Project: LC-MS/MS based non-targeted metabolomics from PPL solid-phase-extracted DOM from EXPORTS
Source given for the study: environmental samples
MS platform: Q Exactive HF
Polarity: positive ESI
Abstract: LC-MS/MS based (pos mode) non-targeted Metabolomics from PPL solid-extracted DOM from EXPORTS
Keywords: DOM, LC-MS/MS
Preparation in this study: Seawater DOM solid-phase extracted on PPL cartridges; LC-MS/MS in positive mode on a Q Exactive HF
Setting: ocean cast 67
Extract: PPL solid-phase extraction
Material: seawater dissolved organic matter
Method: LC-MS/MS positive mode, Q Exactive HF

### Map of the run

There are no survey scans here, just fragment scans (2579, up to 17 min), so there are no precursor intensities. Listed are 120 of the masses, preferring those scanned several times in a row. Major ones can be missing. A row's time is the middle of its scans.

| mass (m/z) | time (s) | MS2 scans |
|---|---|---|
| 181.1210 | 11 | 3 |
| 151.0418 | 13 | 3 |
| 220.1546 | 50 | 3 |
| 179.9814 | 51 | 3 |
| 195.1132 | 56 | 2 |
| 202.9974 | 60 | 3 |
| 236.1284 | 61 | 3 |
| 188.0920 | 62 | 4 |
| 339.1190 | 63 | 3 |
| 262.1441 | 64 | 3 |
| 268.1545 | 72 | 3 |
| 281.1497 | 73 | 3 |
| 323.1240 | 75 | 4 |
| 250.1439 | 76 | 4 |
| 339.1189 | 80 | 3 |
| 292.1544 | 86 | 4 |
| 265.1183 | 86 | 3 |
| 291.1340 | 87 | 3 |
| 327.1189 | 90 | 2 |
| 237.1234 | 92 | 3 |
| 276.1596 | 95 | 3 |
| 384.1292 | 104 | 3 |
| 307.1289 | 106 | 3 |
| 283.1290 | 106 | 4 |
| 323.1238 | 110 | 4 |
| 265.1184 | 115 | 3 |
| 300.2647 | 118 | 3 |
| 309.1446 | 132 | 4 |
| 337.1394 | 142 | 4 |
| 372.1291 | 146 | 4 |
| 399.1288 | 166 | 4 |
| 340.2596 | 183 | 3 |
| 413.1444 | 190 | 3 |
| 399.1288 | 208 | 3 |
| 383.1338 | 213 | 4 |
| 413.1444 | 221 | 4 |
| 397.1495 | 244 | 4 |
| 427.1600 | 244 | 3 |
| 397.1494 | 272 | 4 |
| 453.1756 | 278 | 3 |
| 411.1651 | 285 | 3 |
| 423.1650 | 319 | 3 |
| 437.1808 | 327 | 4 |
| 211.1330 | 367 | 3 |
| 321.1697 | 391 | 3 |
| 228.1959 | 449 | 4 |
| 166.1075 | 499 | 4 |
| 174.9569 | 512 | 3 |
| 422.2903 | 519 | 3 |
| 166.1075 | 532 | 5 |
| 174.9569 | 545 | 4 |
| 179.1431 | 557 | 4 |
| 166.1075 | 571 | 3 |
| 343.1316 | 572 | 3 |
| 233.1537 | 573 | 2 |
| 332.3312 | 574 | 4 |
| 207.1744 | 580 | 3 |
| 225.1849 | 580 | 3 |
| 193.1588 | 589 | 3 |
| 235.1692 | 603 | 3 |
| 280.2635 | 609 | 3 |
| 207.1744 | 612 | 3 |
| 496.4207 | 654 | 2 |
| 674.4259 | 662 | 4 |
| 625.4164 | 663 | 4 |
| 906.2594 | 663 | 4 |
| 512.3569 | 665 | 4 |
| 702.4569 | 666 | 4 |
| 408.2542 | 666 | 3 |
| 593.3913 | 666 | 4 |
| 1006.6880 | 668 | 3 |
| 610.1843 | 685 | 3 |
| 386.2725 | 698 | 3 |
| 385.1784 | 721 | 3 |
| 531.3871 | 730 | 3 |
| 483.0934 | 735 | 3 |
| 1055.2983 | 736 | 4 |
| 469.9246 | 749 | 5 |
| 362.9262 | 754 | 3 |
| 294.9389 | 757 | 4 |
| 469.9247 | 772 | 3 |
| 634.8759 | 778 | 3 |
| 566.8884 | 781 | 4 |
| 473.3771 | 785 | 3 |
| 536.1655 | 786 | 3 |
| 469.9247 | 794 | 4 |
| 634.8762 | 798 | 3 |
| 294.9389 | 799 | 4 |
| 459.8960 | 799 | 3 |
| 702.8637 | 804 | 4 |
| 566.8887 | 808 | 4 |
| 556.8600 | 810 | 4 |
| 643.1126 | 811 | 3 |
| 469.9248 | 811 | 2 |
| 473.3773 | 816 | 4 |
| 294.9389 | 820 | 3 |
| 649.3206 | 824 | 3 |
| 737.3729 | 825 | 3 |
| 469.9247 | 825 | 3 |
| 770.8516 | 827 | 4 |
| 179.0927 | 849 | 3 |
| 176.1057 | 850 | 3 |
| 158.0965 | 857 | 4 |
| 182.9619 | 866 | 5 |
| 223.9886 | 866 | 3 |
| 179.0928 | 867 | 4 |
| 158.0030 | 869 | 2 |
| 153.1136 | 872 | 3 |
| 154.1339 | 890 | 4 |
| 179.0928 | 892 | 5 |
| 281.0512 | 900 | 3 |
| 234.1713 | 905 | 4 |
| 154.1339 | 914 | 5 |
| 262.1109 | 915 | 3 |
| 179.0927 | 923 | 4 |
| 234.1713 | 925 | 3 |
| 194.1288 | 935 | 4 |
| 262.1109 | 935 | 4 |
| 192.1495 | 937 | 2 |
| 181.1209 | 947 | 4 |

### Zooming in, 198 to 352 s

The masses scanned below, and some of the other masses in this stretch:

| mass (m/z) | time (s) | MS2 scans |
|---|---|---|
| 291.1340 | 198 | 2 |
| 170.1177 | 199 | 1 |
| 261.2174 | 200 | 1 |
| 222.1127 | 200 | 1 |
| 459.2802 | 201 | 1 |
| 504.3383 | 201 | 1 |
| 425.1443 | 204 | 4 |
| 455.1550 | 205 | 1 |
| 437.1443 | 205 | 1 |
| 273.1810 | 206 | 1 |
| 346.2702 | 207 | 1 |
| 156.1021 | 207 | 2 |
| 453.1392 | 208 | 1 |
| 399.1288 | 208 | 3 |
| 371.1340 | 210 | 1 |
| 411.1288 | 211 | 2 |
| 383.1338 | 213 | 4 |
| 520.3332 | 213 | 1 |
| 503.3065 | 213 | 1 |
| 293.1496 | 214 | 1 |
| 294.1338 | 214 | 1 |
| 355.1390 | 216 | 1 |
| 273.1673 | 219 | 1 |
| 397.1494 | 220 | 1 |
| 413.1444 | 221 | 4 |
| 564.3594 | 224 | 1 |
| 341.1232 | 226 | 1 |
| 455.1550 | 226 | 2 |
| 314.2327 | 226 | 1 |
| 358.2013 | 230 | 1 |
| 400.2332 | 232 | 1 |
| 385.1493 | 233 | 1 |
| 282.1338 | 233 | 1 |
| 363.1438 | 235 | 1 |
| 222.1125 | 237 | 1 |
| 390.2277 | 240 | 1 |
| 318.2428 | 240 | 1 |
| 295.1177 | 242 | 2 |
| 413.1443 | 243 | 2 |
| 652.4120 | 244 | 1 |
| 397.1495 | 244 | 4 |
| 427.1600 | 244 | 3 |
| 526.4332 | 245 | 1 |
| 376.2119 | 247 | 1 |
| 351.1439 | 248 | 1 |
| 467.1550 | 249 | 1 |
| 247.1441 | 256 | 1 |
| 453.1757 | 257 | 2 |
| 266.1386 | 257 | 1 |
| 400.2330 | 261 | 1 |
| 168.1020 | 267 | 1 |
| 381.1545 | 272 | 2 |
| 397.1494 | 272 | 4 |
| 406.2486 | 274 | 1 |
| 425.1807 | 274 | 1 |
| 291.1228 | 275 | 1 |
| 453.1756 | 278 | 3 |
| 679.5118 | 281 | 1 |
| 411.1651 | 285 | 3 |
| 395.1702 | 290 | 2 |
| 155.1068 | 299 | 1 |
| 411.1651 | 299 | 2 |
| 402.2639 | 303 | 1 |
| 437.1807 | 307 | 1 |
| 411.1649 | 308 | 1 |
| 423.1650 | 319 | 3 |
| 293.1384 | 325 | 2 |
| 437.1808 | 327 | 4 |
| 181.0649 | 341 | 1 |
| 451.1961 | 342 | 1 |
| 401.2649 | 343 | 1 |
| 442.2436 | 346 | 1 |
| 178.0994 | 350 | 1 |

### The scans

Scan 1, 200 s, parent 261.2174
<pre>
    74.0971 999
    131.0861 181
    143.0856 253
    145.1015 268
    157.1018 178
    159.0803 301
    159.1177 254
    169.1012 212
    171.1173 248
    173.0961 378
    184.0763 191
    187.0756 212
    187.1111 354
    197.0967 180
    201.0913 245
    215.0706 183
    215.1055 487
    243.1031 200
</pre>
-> Tentative composition C13H29N2O3+. This scan alone may not settle the call. Much of the strong signal is not assigned to this ion.

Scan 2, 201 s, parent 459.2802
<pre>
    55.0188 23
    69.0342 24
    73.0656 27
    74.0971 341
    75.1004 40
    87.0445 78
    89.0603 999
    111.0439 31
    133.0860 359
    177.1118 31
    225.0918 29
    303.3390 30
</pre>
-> Likely decaethylene glycol, OCCOCCOCCOCCOCCOCCOCCOCCOCCOCCO (C20H42O11, [M+H]+). (p = 0.87).
Possible structures for C20H42O11 [M+H]+ (probability): decaethylene glycol, OCCOCCOCCOCCOCCOCCOCCOCCOCCOCCO: 0.87 | something else: 0.13
Peak formulas, by exact mass: 133.0860 C6H13O3+ from *CCOCCOCCO | 89.0603 C4H9O2+ from *CCOCCO | 87.0445 C4H7O2+

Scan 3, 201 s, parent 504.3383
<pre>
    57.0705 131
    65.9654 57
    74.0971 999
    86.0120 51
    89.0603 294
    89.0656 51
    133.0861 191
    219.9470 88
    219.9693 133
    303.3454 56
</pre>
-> Ion formula C22H50NO11+; adduct and structure open. This scan alone may not settle the call. (p = 0.95).
Peak formulas, by exact mass: 133.0861 C6H13O3+ | 89.0603 C4H9O2+ | 57.0705 C4H9+

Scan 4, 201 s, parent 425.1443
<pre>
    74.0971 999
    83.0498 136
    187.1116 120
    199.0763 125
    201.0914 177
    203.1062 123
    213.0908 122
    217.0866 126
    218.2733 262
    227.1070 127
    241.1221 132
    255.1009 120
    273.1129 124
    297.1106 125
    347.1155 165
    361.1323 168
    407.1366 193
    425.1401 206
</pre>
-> Tentative composition C20H25O10+.

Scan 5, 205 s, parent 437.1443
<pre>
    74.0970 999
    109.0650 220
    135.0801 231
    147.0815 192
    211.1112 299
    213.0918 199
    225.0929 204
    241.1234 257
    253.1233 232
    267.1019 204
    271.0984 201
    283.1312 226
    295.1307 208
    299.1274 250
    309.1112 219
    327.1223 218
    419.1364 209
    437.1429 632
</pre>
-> Tentative composition C21H25O10+. This scan alone may not settle the call.

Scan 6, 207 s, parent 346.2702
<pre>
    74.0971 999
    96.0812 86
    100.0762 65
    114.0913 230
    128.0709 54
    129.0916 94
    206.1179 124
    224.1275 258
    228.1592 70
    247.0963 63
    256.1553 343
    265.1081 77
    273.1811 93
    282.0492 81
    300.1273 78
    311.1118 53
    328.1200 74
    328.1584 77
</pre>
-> Tentative composition C17H36N3O4+. This scan alone may not settle the call. (p = 0.82).
Peak formulas, by exact mass: 273.1811 C13H25N2O4+ loss of C4H11N | 228.1592 C12H22NO3+ | 129.0916 C7H13O2+ | 128.0709 C6H10NO2+ | 114.0913 C6H12NO+ | 100.0762 C5H10NO+ | 96.0812 C6H10N+ | 74.0971 C4H12N+

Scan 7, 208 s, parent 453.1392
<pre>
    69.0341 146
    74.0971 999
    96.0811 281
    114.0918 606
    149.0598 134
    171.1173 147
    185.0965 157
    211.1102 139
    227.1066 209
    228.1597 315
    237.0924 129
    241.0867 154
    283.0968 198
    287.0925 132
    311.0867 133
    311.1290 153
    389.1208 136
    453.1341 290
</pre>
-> Low-mass fragments fit 171.1173 C13H15+, 114.0918 C6H12NO+, 96.0811 C6H10N+, 74.0971 C4H12N+, 69.0341 C4H5O+.

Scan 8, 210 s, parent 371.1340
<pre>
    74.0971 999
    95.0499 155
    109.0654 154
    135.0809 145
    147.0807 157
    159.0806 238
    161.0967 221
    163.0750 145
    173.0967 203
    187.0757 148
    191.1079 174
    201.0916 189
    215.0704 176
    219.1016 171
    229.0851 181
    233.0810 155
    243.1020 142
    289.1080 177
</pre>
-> Tentative composition C17H23O9+. (p = 0.61).
Peak formulas, by exact mass: 289.1080 C16H17O5+ | 243.1020 C15H15O3+ | 233.0810 C13H13O4+ | 219.1016 C13H15O3+ | 201.0916 C13H13O2+ | 191.1079 C12H15O2+ | 187.0757 C12H11O2+ | 173.0967 C12H13O+ | 163.0750 C10H11O2+ | 161.0967 C11H13O+ | 159.0806 C11H11O+ | 147.0807 C10H11O+ | 135.0809 C9H11O+ | 109.0654 C7H9O+ | 95.0499 C6H7O+

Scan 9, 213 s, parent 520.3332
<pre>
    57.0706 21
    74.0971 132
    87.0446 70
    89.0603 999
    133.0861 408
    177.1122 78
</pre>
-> Ion formula C22H50NO12+; adduct and structure open. (p = 0.98). Class: Organooxygen compounds.
Peak formulas, by exact mass: 177.1122 C8H17O4+ | 133.0861 C6H13O3+ | 89.0603 C4H9O2+ | 87.0446 C4H7O2+

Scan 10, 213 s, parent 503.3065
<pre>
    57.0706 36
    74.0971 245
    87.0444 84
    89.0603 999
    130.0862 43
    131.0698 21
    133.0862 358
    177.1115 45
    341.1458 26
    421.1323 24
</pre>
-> Likely undecaethylene glycol, OCCOCCOCCOCCOCCOCCOCCOCCOCCOCCOCCO (C22H46O12, [M+H]+). (p = 0.85).
Possible structures for C22H46O12 [M+H]+ (probability): undecaethylene glycol, OCCOCCOCCOCCOCCOCCOCCOCCOCCOCCOCCO: 0.85 | something else: 0.15
Peak formulas, by exact mass: 133.0862 C6H13O3+ from *CCOCCOCCO | 89.0603 C4H9O2+ from *CCOCCO | 87.0444 C4H7O2+

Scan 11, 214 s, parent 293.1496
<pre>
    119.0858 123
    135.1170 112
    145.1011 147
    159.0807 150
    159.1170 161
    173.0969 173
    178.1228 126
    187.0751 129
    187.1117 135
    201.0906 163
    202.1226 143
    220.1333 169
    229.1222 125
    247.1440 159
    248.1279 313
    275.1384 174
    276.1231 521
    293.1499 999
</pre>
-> Tentative composition C15H21N2O4+. This scan alone may not settle the call. (p = 0.77).
Peak formulas, by exact mass: 293.1499 C15H21N2O4+ precursor | 276.1231 C15H18NO4+ loss of NH3 | 247.1440 C14H19N2O2+ loss of CH2O2 | 220.1333 C13H18NO2+ loss of C2H3NO2 | 202.1226 C13H16NO+ loss of C2H5NO3 | 187.1117 C13H15O+ | 187.0751 C12H11O2+ | 178.1228 C11H16NO+ | 173.0969 C12H13O+ | 159.1170 C12H15+ | 159.0807 C11H11O+ | 145.1011 C11H13+ | 135.1170 C10H15+ | 119.0858 C9H11+

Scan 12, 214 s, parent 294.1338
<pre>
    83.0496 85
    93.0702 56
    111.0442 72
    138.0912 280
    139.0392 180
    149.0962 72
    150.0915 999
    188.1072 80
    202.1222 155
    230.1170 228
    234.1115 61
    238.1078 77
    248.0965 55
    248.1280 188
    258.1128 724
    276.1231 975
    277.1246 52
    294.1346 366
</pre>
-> Likely formula C15H19NO5 ([M+H]+, ion C15H20NO5+). (p = 0.81).
Peak formulas, by exact mass: 294.1346 C15H20NO5+ precursor | 276.1231 C15H18NO4+ loss of H2O | 258.1128 C15H16NO3+ loss of 2 H2O | 238.1078 C12H16NO4+ loss of C3H4O | 188.1072 C12H14NO+ | 150.0915 C9H12NO+ | 149.0962 C10H13O+ | 139.0392 C7H7O3+ | 138.0912 C8H12NO+ | 111.0442 C6H7O2+ | 93.0702 C7H9+ | 83.0496 C5H7O+

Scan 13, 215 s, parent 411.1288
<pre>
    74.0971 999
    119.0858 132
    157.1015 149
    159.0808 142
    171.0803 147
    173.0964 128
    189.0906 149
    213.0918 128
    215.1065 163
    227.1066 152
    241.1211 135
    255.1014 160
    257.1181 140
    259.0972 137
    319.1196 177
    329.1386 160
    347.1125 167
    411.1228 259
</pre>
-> Likely formula C19H22O10 ([M+H]+, ion C19H23O10+). This scan alone may not settle the call. (p = 0.77).
Peak formulas, by exact mass: 319.1196 C17H19O6+ loss of C2H4O4 | 259.0972 C15H15O4+ | 257.1181 C16H17O3+ | 227.1066 C15H15O2+ | 215.1065 C14H15O2+ | 213.0918 C14H13O2+ | 173.0964 C12H13O+ | 171.0803 C12H11O+ | 159.0808 C11H11O+ | 157.1015 C12H13+ | 119.0858 C9H11+

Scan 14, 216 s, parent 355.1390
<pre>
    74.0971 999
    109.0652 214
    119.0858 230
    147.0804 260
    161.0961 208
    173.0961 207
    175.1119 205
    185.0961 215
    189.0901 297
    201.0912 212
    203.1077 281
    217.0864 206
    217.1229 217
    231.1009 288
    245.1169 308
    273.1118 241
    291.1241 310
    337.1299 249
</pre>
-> Likely formula C17H22O8 ([M+H]+, ion C17H23O8+). (p = 0.94).
Peak formulas, by exact mass: 337.1299 C17H21O7+ loss of H2O | 291.1241 C16H19O5+ loss of CH2O2 + H2O | 217.1229 C14H17O2+ | 217.0864 C13H13O3+ | 203.1077 C13H15O2+ | 201.0912 C13H13O2+ | 185.0961 C13H13O+ | 175.1119 C12H15O+ | 173.0961 C12H13O+ | 161.0961 C11H13O+ | 147.0804 C10H11O+ | 119.0858 C9H11+ | 109.0652 C7H9O+

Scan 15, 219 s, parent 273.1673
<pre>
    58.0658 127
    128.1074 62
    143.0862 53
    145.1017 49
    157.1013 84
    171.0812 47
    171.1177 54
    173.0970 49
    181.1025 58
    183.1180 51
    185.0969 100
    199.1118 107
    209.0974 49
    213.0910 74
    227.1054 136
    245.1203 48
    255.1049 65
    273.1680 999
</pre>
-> Ion formula C12H26NaO5+; adduct and structure open. This ion alone may not settle the call.

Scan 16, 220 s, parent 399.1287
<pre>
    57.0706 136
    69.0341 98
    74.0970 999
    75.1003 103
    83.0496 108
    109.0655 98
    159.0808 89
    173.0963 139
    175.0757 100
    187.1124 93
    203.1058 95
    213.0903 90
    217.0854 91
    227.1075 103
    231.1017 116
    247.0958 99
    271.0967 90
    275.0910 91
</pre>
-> Tentative composition C18H23O10+. This scan alone may not settle the call. Much of the strong signal is not assigned to this ion.

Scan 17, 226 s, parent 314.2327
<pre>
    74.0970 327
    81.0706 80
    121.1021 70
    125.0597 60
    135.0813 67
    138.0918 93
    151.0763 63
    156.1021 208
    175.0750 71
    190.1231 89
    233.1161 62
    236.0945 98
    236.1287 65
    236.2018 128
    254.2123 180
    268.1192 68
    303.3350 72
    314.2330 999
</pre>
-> Ion formula C17H32NO4+; adduct and structure open. (p = 0.91).
Peak formulas, by exact mass: 314.2330 C17H32NO4+ precursor | 254.2123 C15H28NO2+ loss of C2H4O2 | 236.2018 C15H26NO+ loss of C2H6O3 | 156.1021 C8H14NO2+ | 151.0763 C9H11O2+ | 138.0918 C8H12NO+ | 135.0813 C9H11O+ | 125.0597 C7H9O2+ | 121.1021 C9H13+ | 81.0706 C6H9+ | 74.0970 C4H12N+

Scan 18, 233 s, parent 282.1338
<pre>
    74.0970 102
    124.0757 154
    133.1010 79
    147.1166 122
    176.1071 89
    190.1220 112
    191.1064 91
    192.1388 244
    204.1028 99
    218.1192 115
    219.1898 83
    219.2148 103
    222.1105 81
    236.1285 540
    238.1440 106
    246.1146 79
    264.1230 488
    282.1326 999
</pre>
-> Mass differences fit H2O to 264.1230, CO2 to 238.1440, CH2O2 to 236.1285, CH2O2 + H2O to 218.1192. Formula candidates: C14H20NO5+ 0.93. Top candidate: [M+H]+ of C14H19NO5. Assuming C14H20NO5+: fragments: 264.1230 C14H18NO4+, 238.1440 C13H20NO3+, 236.1285 C13H18NO3+, 218.1192 C13H16NO2+, 204.1028 C12H14NO2+, 192.1388 C12H18NO+, 191.1064 C12H15O2+, 176.1071 C11H14NO+, 147.1166 C11H15+, 133.1010 C10H13+, 124.0757 C7H10NO+, 74.0970 C4H12N+.

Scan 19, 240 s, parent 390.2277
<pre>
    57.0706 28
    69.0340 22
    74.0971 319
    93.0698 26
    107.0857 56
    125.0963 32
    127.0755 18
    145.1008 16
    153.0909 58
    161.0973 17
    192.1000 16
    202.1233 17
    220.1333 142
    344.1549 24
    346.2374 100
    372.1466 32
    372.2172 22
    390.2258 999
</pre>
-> Low-mass fragments fit 127.0755 C7H11O2+, 125.0963 C8H13O+, 107.0857 C8H11+, 93.0698 C7H9+, 74.0971 C4H12N+, 69.0340 C4H5O+.

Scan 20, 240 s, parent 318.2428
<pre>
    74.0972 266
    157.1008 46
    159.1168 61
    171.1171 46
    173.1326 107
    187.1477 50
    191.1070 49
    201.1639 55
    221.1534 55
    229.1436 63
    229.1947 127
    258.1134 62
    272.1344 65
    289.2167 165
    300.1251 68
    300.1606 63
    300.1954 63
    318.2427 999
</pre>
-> Ion formula C20H32NO2+; adduct and structure open. (p = 1.00).
Peak formulas, by exact mass: 318.2427 C20H32NO2+ precursor | 289.2167 C19H29O2+ loss of CH3N | 221.1534 C14H21O2+ loss of C6H11N | 201.1639 C15H21+ | 191.1070 C12H15O2+ | 173.1326 C13H17+ | 171.1171 C13H15+ | 159.1168 C12H15+ | 157.1008 C12H13+ | 74.0972 C4H12N+

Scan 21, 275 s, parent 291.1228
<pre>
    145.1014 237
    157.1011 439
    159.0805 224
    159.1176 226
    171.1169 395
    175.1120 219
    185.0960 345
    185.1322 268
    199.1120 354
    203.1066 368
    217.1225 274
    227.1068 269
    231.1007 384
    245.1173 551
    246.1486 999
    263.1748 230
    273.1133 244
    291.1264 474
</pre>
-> Ion formula C16H19O5+; adduct and structure open. (p = 1.00).
Peak formulas, by exact mass: 291.1264 C16H19O5+ precursor | 273.1133 C16H17O4+ loss of H2O | 245.1173 C15H17O3+ loss of CH2O2 | 227.1068 C15H15O2+ loss of CH2O2 + H2O | 217.1225 C14H17O2+ loss of C2H2O3 | 203.1066 C13H15O2+ loss of C3H4O3 | 199.1120 C14H15O+ loss of C2H4O4 | 185.1322 C14H17+ | 185.0960 C13H13O+ | 175.1120 C12H15O+ | 171.1169 C13H15+ | 159.1176 C12H15+ | 159.0805 C11H11O+ | 157.1011 C12H13+ | 145.1014 C11H13+

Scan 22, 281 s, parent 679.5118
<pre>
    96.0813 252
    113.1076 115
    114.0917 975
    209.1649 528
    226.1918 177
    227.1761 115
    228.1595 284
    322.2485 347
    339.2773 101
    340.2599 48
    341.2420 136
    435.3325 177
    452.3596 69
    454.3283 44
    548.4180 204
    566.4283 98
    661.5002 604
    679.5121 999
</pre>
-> Ion formula C36H67N6O6+; adduct and structure open. (p = 0.90). Class: Lactams.
Peak formulas, by exact mass: 679.5121 C36H67N6O6+ precursor | 566.4283 C30H56N5O5+ | 548.4180 C30H54N5O4+ | 454.3283 C24H44N3O5+ | 340.2599 C18H34N3O3+ | 339.2773 C18H35N4O2+ | 322.2485 C16H30N6O+• | 228.1595 C12H22NO3+ | 227.1761 C12H23N2O2+ | 226.1918 C12H24N3O+ | 209.1649 C12H21N2O+ | 114.0917 C6H12NO+ | 113.1076 C6H13N2+ | 96.0813 C6H10N+

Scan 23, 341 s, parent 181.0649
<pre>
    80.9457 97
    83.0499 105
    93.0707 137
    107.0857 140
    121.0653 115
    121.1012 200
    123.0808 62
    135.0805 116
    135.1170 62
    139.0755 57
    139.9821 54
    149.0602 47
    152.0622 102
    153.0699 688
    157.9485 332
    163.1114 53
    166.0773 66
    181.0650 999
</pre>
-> Tentative composition C13H9O+. This scan alone may not settle the call.

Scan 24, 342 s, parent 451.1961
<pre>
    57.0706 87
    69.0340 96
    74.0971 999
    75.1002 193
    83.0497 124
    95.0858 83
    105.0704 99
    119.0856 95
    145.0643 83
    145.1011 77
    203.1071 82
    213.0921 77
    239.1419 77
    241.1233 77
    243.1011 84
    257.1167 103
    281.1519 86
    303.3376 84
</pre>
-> Tentative composition C23H31O9+. This ion alone may not settle the call. Much of the strong signal is not assigned to this ion.

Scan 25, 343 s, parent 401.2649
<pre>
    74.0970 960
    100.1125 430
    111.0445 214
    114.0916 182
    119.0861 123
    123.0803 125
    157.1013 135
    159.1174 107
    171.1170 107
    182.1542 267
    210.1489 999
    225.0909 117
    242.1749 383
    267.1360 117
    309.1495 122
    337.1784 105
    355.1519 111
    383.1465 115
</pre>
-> Tentative composition C20H37N2O6+. (p = 0.60).
Possible structures for C20H36N2O6 [M+H]+ (probability): CCC(CC)C(NC(C)=O)C1C(NC(=O)OC(C)(C)C)CC(C(=O)OC)C1O: 0.38 | something else: 0.62
Peak formulas, by exact mass: 242.1749 C13H24NO3+ | 210.1489 C12H20NO2+ | 182.1542 C11H20NO+ | 171.1170 C13H15+ | 159.1174 C12H15+ | 157.1013 C12H13+ | 123.0803 C8H11O+ | 119.0861 C9H11+ | 114.0916 C6H12NO+ | 111.0445 C6H7O2+ | 100.1125 C6H14N+ | 74.0970 C4H12N+

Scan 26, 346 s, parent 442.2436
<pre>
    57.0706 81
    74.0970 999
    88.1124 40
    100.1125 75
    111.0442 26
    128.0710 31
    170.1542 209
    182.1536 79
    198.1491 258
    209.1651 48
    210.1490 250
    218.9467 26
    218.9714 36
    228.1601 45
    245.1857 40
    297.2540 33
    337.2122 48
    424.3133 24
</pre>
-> Low-mass fragments fit 170.1542 C10H20NO+, 100.1125 C6H14N+, 74.0970 C4H12N+.

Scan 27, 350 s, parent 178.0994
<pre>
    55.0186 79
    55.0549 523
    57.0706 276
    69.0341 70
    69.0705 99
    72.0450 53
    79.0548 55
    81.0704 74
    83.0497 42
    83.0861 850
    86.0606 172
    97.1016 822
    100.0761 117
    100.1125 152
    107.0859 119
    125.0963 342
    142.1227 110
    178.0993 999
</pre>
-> Likely formula C8H16ClNO ([M+H]+, ion C8H17ClNO+). (p = 0.89).
Possible structures for C8H16ClNO [M+H]+ (probability): 8-chlorooctanamide, NC(=O)CCCCCCCCl: 0.34 | 3-chlorooctanamide, CCCCCC(Cl)CC(N)=O: 0.06 | something else: 0.60
Peak formulas, by exact mass: 178.0993 C8H17ClNO+ precursor | 142.1227 C8H16NO+ loss of HCl | 100.1125 C6H14N+ loss of C2H3ClO | 100.0761 C5H10NO+ loss of C3H7Cl | 97.1016 C7H13+ loss of CH4ClNO | 86.0606 C4H8NO+ loss of C4H9Cl | 83.0861 C6H11+ loss of C2H6ClNO | 83.0497 C5H7O+ | 81.0704 C6H9+ | 79.0548 C6H7+ | 72.0450 C3H6NO+ | 69.0705 C5H9+ | 69.0341 C4H5O+ | 57.0706 C4H9+ | 55.0549 C4H7+ | 55.0186 C3H3O+

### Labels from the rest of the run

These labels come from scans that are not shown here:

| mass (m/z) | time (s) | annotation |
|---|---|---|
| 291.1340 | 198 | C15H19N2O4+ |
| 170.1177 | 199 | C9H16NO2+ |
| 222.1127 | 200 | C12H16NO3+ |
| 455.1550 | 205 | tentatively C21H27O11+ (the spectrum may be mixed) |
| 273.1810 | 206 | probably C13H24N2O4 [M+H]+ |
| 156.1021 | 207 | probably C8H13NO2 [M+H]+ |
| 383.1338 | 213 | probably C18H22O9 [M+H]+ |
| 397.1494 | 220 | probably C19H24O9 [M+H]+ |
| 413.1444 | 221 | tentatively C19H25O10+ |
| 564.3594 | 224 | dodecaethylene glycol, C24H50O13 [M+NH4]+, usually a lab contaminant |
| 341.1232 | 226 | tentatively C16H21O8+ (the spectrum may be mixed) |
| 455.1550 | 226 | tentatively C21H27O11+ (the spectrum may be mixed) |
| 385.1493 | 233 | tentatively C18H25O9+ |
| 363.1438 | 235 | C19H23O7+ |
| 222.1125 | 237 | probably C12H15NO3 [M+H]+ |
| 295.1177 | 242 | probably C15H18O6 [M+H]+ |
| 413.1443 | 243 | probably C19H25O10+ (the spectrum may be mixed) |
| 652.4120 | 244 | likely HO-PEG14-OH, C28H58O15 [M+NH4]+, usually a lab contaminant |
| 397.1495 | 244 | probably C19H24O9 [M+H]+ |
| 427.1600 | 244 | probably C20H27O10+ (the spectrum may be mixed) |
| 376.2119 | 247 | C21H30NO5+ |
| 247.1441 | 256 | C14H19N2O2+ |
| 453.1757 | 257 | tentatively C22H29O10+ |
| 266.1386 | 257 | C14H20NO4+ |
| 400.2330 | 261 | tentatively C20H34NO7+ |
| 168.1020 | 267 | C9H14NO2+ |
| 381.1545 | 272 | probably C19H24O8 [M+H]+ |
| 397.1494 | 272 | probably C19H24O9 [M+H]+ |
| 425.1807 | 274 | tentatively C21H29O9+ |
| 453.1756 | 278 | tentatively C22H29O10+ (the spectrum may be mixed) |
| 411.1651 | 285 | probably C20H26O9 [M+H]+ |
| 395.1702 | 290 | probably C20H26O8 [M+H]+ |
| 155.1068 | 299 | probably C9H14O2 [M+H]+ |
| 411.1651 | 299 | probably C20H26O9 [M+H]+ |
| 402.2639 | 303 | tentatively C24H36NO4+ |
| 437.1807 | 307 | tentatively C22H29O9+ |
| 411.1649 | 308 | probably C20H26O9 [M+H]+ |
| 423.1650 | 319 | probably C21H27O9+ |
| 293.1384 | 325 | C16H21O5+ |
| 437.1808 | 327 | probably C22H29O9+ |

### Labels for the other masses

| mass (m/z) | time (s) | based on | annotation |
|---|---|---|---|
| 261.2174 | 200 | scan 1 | tentatively C13H29N2O3+ (the spectrum may be mixed) |
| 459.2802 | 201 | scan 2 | likely decaethylene glycol, C20H42O11 [M+H]+, usually a lab contaminant |
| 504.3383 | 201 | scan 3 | probably C22H50NO11+, in a PEG-type series, so probably a contaminant |
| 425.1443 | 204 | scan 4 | tentatively C20H25O10+ |
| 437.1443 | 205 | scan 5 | tentatively C21H25O10+ |
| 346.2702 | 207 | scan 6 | tentatively C17H36N3O4+ |
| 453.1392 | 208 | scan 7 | no label |
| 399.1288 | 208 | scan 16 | tentatively C18H23O10+ (the spectrum may be mixed) |
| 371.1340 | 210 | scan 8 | tentatively C17H23O9+ |
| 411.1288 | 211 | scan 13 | probably C19H22O10 [M+H]+ |
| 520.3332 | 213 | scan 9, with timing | probably [M+NH4]+ of the molecule that gives 503.3065 (likely undecaethylene glycol), usually a lab contaminant |
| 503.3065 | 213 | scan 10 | likely undecaethylene glycol, C22H46O12 [M+H]+, usually a lab contaminant |
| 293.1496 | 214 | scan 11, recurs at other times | tentatively C15H21N2O4+ (perhaps background, or a peak's tail) |
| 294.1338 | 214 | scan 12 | probably C15H19NO5 [M+H]+ |
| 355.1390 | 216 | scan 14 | probably C17H22O8 [M+H]+ |
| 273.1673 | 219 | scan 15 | probably C12H26NaO5+ |
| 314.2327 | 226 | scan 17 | C17H32NO4+ |
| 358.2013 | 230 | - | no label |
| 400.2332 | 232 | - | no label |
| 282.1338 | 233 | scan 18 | no label |
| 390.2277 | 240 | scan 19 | no label |
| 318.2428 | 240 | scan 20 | C20H32NO2+ |
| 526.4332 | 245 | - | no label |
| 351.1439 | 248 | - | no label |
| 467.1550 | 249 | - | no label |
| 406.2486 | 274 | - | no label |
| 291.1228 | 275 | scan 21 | C16H19O5+ |
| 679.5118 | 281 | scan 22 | C36H67N6O6+ |
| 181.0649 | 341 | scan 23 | tentatively C13H9O+ |
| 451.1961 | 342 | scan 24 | tentatively C23H31O9+ (the spectrum may be mixed) |
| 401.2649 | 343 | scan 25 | tentatively C20H37N2O6+ |
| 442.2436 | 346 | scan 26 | no label |
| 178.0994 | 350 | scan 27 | probably C8H16ClNO [M+H]+ |

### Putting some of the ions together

- At 213 s, 2 masses probably come from one molecule, likely undecaethylene glycol (C22H46O12), usually a lab contaminant: 503.3065 [M+H]+ and 520.3332 [M+NH4]+.